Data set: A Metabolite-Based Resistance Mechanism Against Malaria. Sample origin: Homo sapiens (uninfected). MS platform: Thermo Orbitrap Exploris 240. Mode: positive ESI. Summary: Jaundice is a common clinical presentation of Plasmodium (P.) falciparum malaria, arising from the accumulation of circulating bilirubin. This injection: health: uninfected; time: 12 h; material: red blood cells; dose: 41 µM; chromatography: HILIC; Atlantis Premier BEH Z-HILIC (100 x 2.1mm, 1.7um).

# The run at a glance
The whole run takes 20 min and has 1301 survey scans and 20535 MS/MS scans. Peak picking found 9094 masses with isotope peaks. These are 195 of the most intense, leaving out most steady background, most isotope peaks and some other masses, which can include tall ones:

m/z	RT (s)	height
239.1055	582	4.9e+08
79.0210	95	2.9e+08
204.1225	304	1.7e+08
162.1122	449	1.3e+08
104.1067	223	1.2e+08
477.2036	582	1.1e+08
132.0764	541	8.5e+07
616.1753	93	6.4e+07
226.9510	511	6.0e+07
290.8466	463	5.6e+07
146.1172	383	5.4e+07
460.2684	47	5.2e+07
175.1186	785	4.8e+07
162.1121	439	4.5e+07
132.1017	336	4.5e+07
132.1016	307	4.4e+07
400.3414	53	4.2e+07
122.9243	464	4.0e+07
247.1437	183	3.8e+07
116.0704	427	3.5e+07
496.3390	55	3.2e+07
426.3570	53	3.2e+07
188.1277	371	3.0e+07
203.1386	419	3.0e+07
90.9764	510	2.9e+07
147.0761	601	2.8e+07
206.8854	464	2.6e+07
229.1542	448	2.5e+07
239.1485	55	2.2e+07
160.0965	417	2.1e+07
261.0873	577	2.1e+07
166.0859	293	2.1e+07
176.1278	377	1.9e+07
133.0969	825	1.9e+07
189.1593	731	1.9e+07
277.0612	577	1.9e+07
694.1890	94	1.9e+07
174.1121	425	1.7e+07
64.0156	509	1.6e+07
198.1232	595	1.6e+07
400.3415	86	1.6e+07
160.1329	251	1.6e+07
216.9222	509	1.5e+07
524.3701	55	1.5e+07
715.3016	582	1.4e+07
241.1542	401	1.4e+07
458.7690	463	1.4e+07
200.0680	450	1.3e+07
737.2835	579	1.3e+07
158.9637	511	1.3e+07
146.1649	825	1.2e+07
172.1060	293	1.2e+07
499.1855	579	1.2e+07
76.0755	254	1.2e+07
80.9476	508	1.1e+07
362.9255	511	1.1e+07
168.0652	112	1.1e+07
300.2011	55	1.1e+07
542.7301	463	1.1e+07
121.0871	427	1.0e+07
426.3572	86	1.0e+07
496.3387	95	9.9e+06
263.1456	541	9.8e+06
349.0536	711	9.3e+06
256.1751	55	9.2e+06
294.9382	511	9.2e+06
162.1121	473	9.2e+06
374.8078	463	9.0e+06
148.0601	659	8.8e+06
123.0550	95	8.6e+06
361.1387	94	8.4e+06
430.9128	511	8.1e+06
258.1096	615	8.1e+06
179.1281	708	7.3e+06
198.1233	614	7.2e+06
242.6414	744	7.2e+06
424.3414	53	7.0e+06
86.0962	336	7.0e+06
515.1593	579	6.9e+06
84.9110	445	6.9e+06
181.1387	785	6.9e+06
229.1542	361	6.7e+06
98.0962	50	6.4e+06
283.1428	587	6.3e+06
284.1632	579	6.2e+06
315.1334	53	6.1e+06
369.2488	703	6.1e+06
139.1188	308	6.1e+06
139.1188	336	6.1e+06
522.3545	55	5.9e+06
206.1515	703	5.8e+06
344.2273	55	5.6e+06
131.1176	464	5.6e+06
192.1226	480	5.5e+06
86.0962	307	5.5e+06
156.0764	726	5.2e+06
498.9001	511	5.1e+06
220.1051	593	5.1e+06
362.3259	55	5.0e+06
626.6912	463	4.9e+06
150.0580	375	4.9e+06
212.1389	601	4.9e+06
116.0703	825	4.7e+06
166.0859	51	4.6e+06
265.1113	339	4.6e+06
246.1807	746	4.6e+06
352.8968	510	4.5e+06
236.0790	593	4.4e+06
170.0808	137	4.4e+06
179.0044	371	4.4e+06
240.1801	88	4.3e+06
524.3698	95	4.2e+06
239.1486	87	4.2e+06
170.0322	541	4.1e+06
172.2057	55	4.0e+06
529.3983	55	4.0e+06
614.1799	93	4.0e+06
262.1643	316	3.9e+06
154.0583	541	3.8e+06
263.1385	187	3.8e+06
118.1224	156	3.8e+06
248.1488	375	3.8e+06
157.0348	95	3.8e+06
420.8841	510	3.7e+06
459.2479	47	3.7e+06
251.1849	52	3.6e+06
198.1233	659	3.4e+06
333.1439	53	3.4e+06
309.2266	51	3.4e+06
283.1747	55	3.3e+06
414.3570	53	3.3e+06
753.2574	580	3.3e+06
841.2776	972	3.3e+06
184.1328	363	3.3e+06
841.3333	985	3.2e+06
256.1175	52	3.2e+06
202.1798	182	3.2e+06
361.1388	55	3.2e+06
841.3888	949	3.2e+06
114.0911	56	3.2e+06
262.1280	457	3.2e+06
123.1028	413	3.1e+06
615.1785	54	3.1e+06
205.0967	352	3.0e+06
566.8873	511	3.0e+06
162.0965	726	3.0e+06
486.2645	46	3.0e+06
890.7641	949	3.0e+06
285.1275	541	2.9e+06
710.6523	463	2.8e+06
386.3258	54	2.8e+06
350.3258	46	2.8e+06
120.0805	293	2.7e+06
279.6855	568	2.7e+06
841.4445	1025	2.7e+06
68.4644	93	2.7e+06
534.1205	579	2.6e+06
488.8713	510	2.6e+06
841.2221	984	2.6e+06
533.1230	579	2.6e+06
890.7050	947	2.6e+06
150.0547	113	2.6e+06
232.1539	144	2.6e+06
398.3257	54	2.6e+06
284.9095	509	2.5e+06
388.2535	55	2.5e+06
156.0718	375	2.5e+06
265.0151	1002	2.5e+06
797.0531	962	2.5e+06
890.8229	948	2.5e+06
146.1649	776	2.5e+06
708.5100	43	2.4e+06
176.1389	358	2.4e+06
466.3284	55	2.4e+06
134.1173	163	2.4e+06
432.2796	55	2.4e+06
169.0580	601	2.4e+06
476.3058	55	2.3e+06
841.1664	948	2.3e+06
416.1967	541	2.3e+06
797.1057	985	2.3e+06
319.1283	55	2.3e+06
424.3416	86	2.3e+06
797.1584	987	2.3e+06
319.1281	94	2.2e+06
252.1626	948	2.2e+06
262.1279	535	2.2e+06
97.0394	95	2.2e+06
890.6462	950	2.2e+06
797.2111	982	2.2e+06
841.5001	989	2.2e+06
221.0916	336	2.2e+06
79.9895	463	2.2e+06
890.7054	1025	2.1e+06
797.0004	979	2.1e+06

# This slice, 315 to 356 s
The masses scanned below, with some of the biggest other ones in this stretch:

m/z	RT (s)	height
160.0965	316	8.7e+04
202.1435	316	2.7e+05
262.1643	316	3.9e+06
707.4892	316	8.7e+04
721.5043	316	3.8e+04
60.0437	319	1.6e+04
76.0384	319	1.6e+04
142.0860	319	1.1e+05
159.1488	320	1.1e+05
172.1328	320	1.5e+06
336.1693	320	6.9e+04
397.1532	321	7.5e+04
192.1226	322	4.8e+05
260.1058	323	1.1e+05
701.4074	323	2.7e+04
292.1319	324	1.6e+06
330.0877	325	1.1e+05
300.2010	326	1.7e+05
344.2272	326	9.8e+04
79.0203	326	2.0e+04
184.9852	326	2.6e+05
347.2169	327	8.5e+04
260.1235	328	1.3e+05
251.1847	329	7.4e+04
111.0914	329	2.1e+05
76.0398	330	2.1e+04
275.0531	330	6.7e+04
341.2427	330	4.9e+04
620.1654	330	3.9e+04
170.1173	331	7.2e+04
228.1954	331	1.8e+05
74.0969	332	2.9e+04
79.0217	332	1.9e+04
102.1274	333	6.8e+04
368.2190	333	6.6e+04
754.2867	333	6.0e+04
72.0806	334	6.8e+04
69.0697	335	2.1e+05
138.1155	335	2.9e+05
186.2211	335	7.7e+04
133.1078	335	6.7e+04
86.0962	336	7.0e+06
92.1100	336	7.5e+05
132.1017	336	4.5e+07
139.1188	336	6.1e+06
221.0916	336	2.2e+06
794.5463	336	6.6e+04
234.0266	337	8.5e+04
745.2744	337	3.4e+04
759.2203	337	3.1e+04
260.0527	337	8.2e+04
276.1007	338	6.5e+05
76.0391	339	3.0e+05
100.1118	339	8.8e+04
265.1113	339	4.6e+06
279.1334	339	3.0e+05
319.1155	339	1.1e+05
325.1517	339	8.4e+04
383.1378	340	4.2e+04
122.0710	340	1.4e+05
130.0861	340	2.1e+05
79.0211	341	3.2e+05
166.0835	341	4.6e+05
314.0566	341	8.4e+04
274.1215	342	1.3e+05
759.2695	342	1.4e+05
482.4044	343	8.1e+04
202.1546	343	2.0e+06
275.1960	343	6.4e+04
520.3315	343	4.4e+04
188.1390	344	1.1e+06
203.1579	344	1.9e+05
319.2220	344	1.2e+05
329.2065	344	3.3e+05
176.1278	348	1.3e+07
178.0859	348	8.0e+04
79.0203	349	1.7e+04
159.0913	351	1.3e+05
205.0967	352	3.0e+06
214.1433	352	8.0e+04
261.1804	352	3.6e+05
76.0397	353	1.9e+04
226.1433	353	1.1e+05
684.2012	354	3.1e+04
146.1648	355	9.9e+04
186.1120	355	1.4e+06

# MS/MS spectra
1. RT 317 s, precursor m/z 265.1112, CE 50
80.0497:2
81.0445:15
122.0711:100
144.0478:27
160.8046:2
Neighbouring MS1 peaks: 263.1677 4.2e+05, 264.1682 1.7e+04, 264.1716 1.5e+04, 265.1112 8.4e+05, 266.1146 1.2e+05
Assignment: Composition C12H17N4OS+; not identified further. (p = 1.00).
Assigned peaks: 144.0478 = C6H10NOS+ (loss of C6H7N3) | 122.0711 = C6H8N3+ (loss of C6H9NOS) | 81.0445 = C4H5N2+ (loss of C8H12N2OS)

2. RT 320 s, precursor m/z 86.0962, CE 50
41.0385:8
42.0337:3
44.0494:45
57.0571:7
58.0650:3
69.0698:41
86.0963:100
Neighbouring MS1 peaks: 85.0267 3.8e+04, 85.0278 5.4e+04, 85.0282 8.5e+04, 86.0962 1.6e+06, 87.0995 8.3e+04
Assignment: Composition C5H12N+; not identified further. May be an in-source fragment. (p = 1.00).
Assigned peaks: 86.0963 = precursor | 69.0698 = C5H9+ (loss of NH3) | 58.0650 = C3H8N+ (loss of C2H4) | 44.0494 = C2H6N+ (loss of C3H6) | 42.0337 = C2H4N+ (loss of C3H8) | 41.0385 = C3H5+ (loss of C2H7N)

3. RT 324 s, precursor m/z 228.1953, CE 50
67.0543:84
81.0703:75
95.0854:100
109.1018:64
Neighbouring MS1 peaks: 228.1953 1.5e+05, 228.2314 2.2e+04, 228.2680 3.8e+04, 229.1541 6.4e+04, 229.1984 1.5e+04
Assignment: Composition C13H26NO2+; not identified further. (p = 1.00).
Assigned peaks: 109.1018 = C8H13+ (loss of C5H13NO2) | 95.0854 = C7H11+ (loss of C6H15NO2) | 81.0703 = C6H9+ (loss of C7H17NO2) | 67.0543 = C5H7+ (loss of C8H19NO2)

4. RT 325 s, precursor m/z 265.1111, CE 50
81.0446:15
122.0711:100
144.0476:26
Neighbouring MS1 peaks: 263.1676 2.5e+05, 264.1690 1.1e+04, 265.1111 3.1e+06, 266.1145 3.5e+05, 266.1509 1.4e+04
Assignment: Thiamine, C12H17N4OS, [M]+, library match (level 2). SMILES Cc1ncc(C[n+]2csc(CCO)c2C)c(=N)[nH]1.
Assigned peaks: 144.0476 = C6H10NOS+ (loss of C6H7N3) | 122.0711 = C6H8N3+ (piece *Cc1cnc(C)[nH]c1=N) | 81.0446 = C4H5N2+ (loss of C8H12N2OS)

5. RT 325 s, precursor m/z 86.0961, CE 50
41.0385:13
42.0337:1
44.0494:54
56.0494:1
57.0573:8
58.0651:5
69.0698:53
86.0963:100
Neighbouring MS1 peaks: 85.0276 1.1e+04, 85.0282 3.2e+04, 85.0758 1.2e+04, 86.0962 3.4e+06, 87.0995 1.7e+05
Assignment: Composition C5H12N+; not identified further. May be an in-source fragment. (p = 1.00).
Assigned peaks: 86.0963 = precursor | 69.0698 = C5H9+ (loss of NH3) | 58.0651 = C3H8N+ (loss of C2H4) | 44.0494 = C2H6N+ (loss of C3H6) | 41.0385 = C3H5+ (loss of C2H7N)

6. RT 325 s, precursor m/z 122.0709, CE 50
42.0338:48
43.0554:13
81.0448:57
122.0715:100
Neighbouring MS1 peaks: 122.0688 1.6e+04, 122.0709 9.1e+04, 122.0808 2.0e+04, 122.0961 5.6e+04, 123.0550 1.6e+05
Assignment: Appears at about the same time as scan 4, which has this ion among its fragments, so it may be a piece formed before the scan. Going by this scan only: Composition C6H8N3+; not identified further. (p = 1.00).
Assigned peaks: 122.0715 = precursor | 81.0448 = C4H5N2+ (loss of C2H3N) | 42.0338 = C2H4N+ (loss of C4H4N2)

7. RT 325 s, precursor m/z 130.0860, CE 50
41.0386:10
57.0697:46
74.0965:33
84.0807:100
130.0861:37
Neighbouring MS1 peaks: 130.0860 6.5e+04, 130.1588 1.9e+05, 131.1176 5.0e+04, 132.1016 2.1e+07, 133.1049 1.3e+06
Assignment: C6H12NO2+; most likely C6H11NO2 as [M+H]+. No structure assigned. (p = 0.96).
Ranked candidates for C6H11NO2 [M+H]+: 0.21 Pipecolic acid, O=C(O)C1CCCCN1 | 0.03 2-imino-4-methylpentanoic acid, CC(C)CC(=N)C(=O)O | 0.76 not listed
Assigned peaks: 130.0861 = precursor | 84.0807 = C5H10N+ (loss of CH2O2) | 74.0965 = C4H12N+ (loss of C2O2) | 57.0697 = C4H9+ (loss of C2H3NO2) | 41.0386 = C3H5+ (loss of C3H7NO2)

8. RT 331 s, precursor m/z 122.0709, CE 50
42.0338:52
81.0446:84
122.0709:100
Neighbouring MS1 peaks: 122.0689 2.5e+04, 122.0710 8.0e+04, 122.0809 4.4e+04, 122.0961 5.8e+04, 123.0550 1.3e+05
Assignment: Comes out with scan 4, which has this ion among its fragments, so it may be a piece formed before the scan. Going by this scan only: Composition C6H8N3+; not identified further. (p = 1.00).
Assigned peaks: 122.0709 = precursor | 81.0446 = C4H5N2+ (loss of C2H3N) | 42.0338 = C2H4N+ (loss of C4H4N2)

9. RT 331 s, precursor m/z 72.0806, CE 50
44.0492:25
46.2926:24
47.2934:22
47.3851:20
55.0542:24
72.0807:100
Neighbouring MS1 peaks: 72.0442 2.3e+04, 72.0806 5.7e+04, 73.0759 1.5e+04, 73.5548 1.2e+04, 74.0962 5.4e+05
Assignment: C4H10N+; most likely C4H9N as [M+H]+. No structure assigned.

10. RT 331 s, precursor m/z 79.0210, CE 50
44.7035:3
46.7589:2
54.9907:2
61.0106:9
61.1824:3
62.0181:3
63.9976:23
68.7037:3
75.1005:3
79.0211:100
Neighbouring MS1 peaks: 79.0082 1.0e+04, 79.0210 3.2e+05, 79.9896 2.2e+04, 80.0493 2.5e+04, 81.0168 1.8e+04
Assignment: [M+H]+ of C2H6OS, probably Dimethyl sulfoxide, C[S+](C)[O-]. (p = 0.89).
Ranked candidates for C2H6OS [M+H]+: 0.89 Dimethyl sulfoxide, C[S+](C)[O-] | 0.11 not listed
Assigned peaks: 79.0211 = precursor | 61.0106 = C2H5S+ (loss of H2O)

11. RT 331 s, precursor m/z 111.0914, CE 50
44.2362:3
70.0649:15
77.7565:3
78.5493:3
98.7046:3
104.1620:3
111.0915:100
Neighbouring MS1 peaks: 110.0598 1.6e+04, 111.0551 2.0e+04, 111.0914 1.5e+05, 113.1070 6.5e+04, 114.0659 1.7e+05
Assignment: Composition C6H11N2+; not identified further. This scan alone may not settle the call. (p = 0.97).
Assigned peaks: 111.0915 = precursor | 70.0649 = C4H8N+ (loss of C2H3N)

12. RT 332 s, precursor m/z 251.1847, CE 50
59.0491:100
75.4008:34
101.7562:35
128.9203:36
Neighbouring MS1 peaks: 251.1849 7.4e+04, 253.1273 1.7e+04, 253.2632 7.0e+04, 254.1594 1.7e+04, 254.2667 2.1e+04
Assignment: Ion formula probably C12H27O5+. This scan alone may not settle the call. Much of the strong signal is not assigned to this ion.

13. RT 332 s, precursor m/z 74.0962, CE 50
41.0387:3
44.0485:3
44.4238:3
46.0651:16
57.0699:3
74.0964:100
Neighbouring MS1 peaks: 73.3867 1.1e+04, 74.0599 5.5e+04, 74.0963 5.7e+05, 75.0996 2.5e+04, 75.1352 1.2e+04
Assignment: Composition C4H12N+; not identified further. (p = 1.00).
Assigned peaks: 74.0964 = precursor | 57.0699 = C4H9+ (loss of NH3) | 46.0651 = C2H8N+ (loss of C2H4) | 44.0485 = C2H6N+ (loss of C2H6)

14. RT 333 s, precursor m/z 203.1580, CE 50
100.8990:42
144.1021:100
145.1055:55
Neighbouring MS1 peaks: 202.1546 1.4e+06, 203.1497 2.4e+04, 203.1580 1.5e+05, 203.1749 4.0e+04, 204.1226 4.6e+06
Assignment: Composition C9H20N3O2+; not identified further. What was isolated is the M+1 isotope of that ion. (p = 0.96)

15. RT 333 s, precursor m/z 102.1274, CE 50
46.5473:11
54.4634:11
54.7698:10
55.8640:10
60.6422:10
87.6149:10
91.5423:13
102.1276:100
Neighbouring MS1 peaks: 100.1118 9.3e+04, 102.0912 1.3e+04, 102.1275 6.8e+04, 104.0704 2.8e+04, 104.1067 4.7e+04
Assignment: Composition C6H16N+; not identified further. This scan alone may not settle the call.

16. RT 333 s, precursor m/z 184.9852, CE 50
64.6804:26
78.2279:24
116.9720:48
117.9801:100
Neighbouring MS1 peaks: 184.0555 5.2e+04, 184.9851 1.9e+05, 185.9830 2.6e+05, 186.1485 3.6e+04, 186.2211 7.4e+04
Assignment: Reads as inorganic or metal-containing ion. This scan alone may not settle the call. (p = 0.78)

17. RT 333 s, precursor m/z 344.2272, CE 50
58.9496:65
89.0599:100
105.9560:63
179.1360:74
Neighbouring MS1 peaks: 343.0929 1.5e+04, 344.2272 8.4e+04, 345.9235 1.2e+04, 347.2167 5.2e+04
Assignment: Tentatively heptaethylene glycol, OCCOCCOCCOCCOCCOCCOCCO (C14H30O8, [M+NH4]+). Much of the strong signal is not assigned to this ion.

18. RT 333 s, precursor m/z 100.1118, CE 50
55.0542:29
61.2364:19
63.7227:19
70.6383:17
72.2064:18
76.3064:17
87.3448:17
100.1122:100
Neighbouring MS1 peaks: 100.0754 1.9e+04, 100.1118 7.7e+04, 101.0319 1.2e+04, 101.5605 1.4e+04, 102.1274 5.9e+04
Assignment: Composition C6H14N+; not identified further. This scan alone may not settle the call.

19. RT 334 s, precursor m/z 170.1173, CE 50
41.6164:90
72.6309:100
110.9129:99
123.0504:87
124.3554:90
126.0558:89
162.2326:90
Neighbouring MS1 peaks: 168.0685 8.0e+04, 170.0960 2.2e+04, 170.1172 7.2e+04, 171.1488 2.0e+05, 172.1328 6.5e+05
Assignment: Ion formula probably C9H16NO2+. Much of the strong signal is not assigned to this ion.

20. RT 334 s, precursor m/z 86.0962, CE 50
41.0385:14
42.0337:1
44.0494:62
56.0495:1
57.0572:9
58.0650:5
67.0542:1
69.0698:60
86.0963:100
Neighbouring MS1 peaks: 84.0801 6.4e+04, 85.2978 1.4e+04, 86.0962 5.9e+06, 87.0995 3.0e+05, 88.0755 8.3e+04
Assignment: Composition C5H12N+; not identified further. May be an in-source fragment. (p = 1.00).
Assigned peaks: 86.0963 = precursor | 69.0698 = C5H9+ (loss of NH3) | 58.0650 = C3H8N+ (loss of C2H4) | 44.0494 = C2H6N+ (loss of C3H6) | 41.0385 = C3H5+ (loss of C2H7N)

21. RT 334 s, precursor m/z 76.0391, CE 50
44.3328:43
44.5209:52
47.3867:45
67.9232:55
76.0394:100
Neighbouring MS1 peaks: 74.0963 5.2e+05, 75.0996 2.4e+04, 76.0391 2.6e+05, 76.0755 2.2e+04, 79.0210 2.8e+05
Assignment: Composition C2H6NO2+; not identified further. This scan alone may not settle the call. Much of the strong signal is not assigned to this ion.

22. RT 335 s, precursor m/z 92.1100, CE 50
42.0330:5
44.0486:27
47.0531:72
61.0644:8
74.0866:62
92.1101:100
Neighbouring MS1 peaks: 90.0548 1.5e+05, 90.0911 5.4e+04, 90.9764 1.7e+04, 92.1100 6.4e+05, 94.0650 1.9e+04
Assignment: Precursor loses C2H7N to 47.0531.

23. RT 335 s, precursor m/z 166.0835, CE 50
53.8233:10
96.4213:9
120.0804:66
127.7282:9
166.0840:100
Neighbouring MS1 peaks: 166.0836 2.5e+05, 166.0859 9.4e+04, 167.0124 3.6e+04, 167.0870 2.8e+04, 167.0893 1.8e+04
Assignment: Composition C7H13NNaO2+; not identified further. Another ion of the same compound would help confirm this.

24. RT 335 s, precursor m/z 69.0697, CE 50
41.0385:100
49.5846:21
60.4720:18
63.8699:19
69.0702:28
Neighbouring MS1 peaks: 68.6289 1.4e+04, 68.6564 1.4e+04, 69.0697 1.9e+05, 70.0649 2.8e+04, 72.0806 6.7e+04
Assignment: This mass peaks at the same time as that of scan 2, which has this ion among its fragments, so it may be a piece formed before the scan. Without that clue: Composition C5H9+; not identified further. This scan alone may not settle the call. (p = 0.94).
Assigned peaks: 69.0702 = precursor | 41.0385 = C3H5+ (loss of C2H4)

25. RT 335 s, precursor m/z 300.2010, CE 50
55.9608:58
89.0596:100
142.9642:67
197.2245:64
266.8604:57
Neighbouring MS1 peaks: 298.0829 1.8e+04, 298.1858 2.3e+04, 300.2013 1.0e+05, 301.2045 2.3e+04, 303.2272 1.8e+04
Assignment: Ion formula probably C12H30NO7+. Another ion of the same compound would help confirm this. Much of the strong signal is not assigned to this ion.

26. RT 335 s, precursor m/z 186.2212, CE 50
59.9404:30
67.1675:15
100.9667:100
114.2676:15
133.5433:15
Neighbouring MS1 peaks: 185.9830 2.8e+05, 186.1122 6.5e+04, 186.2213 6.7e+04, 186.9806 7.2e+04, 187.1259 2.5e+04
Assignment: Ion formula probably C12H28N+. Much of the strong signal is not assigned to this ion. The spectrum may be mixed.

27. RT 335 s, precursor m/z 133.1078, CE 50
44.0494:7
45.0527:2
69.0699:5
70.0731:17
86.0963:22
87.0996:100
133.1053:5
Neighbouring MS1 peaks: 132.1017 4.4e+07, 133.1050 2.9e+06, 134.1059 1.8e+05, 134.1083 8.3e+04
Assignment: Low-mass fragments fit 86.0963 C5H12N+, 44.0494 C2H6N+. Commonly read as 86.0963 (leucine or isoleucine immonium), though other structures fit.

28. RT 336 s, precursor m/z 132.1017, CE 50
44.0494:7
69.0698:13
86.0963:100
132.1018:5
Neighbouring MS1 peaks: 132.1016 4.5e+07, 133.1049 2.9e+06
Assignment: [M+H]+ of C6H13NO2; probably Leucine, CC(C)CC(N)C(=O)O or a near isomer. (p = 0.83). Likely class: Carboxylic acids and derivatives.
Assigned peaks: 132.1018 = precursor | 86.0963 = C5H12N+ (loss of CH2O2) | 69.0698 = C5H9+ (loss of CH5NO2) | 44.0494 = C2H6N+ (loss of C4H8O2)

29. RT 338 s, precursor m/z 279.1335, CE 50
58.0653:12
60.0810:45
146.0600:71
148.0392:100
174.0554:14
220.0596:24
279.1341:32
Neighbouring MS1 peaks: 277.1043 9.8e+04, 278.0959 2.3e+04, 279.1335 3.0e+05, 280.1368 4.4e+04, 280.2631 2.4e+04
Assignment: Ion formula probably C14H19N2O4+. (p = 0.83).
Assigned peaks: 279.1341 = precursor | 220.0596 = C11H10NO4+ (loss of C3H9N) | 174.0554 = C10H8NO2+ (loss of C4H11NO2) | 148.0392 = C8H6NO2+ (loss of C6H13NO2) | 146.0600 = C9H8NO+ (loss of C5H11NO3) | 60.0810 = C3H10N+ | 58.0653 = C3H8N+

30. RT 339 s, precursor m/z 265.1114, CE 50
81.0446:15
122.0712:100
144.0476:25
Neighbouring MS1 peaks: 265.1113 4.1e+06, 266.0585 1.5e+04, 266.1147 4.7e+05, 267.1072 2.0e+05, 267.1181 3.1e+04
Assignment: [M]+, C12H17N4OS, Cc1ncc(C[n+]2csc(CCO)c2C)c(=N)[nH]1, Thiamine [level 2].
Assigned peaks: 144.0476 = C6H10NOS+ (loss of C6H7N3) | 122.0712 = C6H8N3+ (piece *Cc1cnc(C)[nH]c1=N) | 81.0446 = C4H5N2+ (loss of C8H12N2OS)

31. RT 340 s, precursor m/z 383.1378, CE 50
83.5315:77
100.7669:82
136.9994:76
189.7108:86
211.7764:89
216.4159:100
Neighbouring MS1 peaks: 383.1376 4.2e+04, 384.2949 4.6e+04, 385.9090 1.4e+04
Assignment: Ion formula probably C16H23N4O5S+. This scan alone may not settle the call. Much of the strong signal is not assigned to this ion.

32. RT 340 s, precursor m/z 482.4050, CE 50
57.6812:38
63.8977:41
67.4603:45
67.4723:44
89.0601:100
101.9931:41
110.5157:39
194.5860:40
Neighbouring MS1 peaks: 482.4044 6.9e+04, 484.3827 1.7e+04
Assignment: Ion formula probably C25H56NO7+. This scan alone may not settle the call. Much of the strong signal is not assigned to this ion.

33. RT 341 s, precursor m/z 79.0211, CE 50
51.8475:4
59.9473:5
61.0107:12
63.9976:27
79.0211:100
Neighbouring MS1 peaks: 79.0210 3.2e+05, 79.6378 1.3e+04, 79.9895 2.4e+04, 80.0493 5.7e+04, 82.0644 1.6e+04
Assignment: [M+H]+ of C2H6OS; probably Dimethyl sulfoxide, C[S+](C)[O-] or a near isomer. (p = 0.79).
Ranked candidates for C2H6OS [M+H]+: 0.39 Dimethyl sulfoxide, C[S+](C)[O-] | 0.09 2-Mercaptoethanol, OCCS | 0.04 1-sulfanylethanol, CC(O)S | 0.48 not listed
Assigned peaks: 79.0211 = precursor | 61.0107 = C2H5S+ (loss of H2O)

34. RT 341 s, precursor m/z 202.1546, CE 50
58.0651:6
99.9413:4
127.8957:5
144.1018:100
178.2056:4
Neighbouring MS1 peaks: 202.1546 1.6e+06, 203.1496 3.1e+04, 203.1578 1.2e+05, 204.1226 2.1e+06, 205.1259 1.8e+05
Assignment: Composition C9H20N3O2+; not identified further. (p = 0.98).
Assigned peaks: 144.1018 = C7H14NO2+ (loss of C2H6N2) | 58.0651 = C3H8N+ (loss of C6H12N2O2)

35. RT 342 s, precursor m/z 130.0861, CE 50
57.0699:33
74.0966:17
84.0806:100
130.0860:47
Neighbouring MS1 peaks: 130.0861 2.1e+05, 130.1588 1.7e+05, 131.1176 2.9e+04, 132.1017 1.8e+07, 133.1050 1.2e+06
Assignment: C6H12NO2+; most likely C6H11NO2 as [M+H]+. No structure assigned. (p = 1.00).
Assigned peaks: 130.0860 = precursor | 84.0806 = C5H10N+ (loss of CH2O2) | 74.0966 = C4H12N+ (loss of C2O2) | 57.0699 = C4H9+ (loss of C2H3NO2)

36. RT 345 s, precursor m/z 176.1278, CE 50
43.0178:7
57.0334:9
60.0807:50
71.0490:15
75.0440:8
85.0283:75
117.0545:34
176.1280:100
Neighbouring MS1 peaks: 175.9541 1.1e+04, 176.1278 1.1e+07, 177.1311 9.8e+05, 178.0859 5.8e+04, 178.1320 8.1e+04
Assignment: Composition C8H18NO3+; not identified further. (p = 1.00).
Assigned peaks: 176.1280 = precursor | 117.0545 = C5H9O3+ (loss of C3H9N) | 85.0283 = C4H5O2+ | 75.0440 = C3H7O2+ (loss of C5H11NO) | 71.0490 = C4H7O+ (loss of C4H11NO2) | 60.0807 = C3H10N+ (loss of C5H8O3) | 57.0334 = C3H5O+ (loss of C5H13NO2) | 43.0178 = C2H3O+ (loss of C6H15NO2)

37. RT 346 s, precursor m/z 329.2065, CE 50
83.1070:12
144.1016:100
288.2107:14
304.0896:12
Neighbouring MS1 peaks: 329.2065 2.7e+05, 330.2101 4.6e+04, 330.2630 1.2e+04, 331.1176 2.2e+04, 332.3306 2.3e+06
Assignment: Composition C16H29N2O5+; not identified further. (p = 0.93).
Assigned peaks: 144.1016 = C7H14NO2+ (loss of C9H15NO3)

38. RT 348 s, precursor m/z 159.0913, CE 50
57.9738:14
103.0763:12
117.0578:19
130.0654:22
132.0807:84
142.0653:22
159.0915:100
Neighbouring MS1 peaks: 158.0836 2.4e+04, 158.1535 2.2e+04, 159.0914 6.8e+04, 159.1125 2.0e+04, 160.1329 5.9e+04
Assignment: C10H11N2+; most likely C10H10N2 as [M+H]+. No structure assigned. (p = 0.79).
Ranked candidates for C10H10N2 [M+H]+: 0.15 1,2,3,4-tetrahydropyrrolo[2,3-b]indole, c1ccc2c3c([nH]c2c1)NCC3 | 0.85 not listed
Assigned peaks: 159.0915 = precursor | 142.0653 = C10H8N+ (loss of NH3) | 132.0807 = C9H10N+ (loss of HCN) | 130.0654 = C9H8N+ (loss of CH3N) | 117.0578 = C8H7N+•

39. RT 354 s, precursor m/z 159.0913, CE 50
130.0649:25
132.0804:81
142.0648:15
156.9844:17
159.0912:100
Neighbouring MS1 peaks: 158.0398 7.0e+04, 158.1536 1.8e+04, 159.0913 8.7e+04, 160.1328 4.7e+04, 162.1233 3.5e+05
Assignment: C10H11N2+; most likely C10H10N2 as [M+H]+. No structure assigned. (p = 0.73).
Assigned peaks: 159.0912 = precursor | 142.0648 = C10H8N+ (loss of NH3) | 132.0804 = C9H10N+ (loss of HCN) | 130.0649 = C9H8N+ (loss of CH3N)

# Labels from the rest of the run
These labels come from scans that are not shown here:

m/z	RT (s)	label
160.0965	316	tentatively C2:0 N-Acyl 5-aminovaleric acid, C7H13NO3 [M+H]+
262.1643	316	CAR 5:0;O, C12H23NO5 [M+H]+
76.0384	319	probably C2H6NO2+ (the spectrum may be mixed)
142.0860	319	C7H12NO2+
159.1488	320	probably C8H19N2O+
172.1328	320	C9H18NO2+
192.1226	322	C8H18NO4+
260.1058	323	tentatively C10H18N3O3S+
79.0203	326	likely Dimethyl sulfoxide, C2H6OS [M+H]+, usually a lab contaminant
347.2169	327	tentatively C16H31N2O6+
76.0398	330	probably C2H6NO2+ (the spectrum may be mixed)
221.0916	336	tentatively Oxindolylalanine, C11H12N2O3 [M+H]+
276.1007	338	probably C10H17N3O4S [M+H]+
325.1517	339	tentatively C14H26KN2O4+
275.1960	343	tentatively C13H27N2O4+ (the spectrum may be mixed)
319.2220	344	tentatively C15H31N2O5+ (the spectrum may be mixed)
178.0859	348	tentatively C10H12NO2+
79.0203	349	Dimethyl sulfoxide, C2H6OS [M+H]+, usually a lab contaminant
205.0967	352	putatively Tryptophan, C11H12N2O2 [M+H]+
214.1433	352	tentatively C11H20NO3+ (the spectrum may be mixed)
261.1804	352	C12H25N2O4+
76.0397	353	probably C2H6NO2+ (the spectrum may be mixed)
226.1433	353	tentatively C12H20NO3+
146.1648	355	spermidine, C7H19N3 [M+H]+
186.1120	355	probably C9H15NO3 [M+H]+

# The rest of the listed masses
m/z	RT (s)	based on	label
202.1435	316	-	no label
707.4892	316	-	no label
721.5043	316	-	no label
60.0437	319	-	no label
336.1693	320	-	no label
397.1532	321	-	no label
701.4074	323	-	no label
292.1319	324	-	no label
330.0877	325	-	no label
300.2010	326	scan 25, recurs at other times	tentatively C12H30NO7+ (the spectrum may be mixed) (perhaps background, or a peak's tail)
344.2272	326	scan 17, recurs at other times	tentatively heptaethylene glycol, C14H30O8 [M+NH4]+ (the spectrum may be mixed), usually a lab contaminant (perhaps background, or a peak's tail)
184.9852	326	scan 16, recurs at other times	probably an inorganic or metal-containing ion (perhaps background, or a peak's tail)
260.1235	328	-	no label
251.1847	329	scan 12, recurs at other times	tentatively C12H27O5+ (the spectrum may be mixed) (perhaps background, or a peak's tail)
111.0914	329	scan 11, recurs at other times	probably C6H11N2+ (perhaps background, or a peak's tail)
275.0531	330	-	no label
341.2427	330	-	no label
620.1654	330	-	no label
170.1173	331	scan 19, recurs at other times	tentatively C9H16NO2+ (the spectrum may be mixed) (perhaps background, or a peak's tail)
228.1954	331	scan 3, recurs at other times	C13H26NO2+ (perhaps background, or a peak's tail)
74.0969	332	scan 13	C4H12N+
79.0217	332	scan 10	likely Dimethyl sulfoxide, C2H6OS [M+H]+, usually a lab contaminant
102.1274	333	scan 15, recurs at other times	probably C6H16N+ (perhaps background, or a peak's tail)
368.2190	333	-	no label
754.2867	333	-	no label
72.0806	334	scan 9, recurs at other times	probably C4H9N [M+H]+ (perhaps background, or a peak's tail)
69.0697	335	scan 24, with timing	C5H9+, probably an in-source fragment of the molecule that gives 132.1017 (likely Leucine or an isomer)
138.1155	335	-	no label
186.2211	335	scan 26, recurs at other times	tentatively C12H28N+ (the spectrum may be mixed) (perhaps background, or a peak's tail)
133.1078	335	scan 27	no label
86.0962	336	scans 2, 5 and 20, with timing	C5H12N+, probably an in-source fragment of the molecule that gives 132.1017 (likely Leucine or an isomer)
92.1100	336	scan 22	no label
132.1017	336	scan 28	likely Leucine or an isomer, C6H13NO2 [M+H]+
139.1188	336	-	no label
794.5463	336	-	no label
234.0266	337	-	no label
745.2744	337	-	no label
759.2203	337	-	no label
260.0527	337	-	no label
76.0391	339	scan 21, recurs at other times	probably C2H6NO2+ (the spectrum may be mixed) (perhaps background, or a peak's tail)
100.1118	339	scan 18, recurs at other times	probably C6H14N+ (perhaps background, or a peak's tail)
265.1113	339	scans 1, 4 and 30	putatively Thiamine, C12H17N4OS [M]+
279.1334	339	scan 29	tentatively C14H19N2O4+
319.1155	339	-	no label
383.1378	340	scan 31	tentatively C16H23N4O5S+ (the spectrum may be mixed)
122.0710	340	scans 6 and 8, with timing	C6H8N3+, probably an in-source fragment of the molecule that gives 265.1113 (putatively Thiamine)
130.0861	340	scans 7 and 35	probably C6H11NO2 [M+H]+
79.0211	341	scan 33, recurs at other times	likely Dimethyl sulfoxide or an isomer, C2H6OS [M+H]+, usually a lab contaminant (perhaps background, or a peak's tail)
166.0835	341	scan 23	probably C7H13NNaO2+
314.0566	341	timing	probably [M+K]+ of the molecule that gives 276.1007 (C10H17N3O4S)
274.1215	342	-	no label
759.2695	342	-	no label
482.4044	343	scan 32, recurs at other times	tentatively C25H56NO7+ (the spectrum may be mixed) (perhaps background, or a peak's tail)
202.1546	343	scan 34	C9H20N3O2+
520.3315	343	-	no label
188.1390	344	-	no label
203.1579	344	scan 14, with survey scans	probably an isotope peak of 202.1546
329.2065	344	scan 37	C16H29N2O5+
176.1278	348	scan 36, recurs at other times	C8H18NO3+ (perhaps background, or a peak's tail)
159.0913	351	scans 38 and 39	probably C10H10N2 [M+H]+
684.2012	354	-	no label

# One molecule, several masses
- At 336 s, 3 masses probably come from one molecule, likely Leucine or an isomer (C6H13NO2): 132.1017 [M+H]+, 69.0697 fragment and 86.0962 fragment.
- At 338 s, 2 masses probably come from one molecule, C10H17N3O4S: 276.1007 [M+H]+ and 314.0566 [M+K]+.
- At 339 s, 2 masses probably come from one molecule, putatively Thiamine (C12H17N4OS): 265.1113 [M]+ and 122.0710 fragment.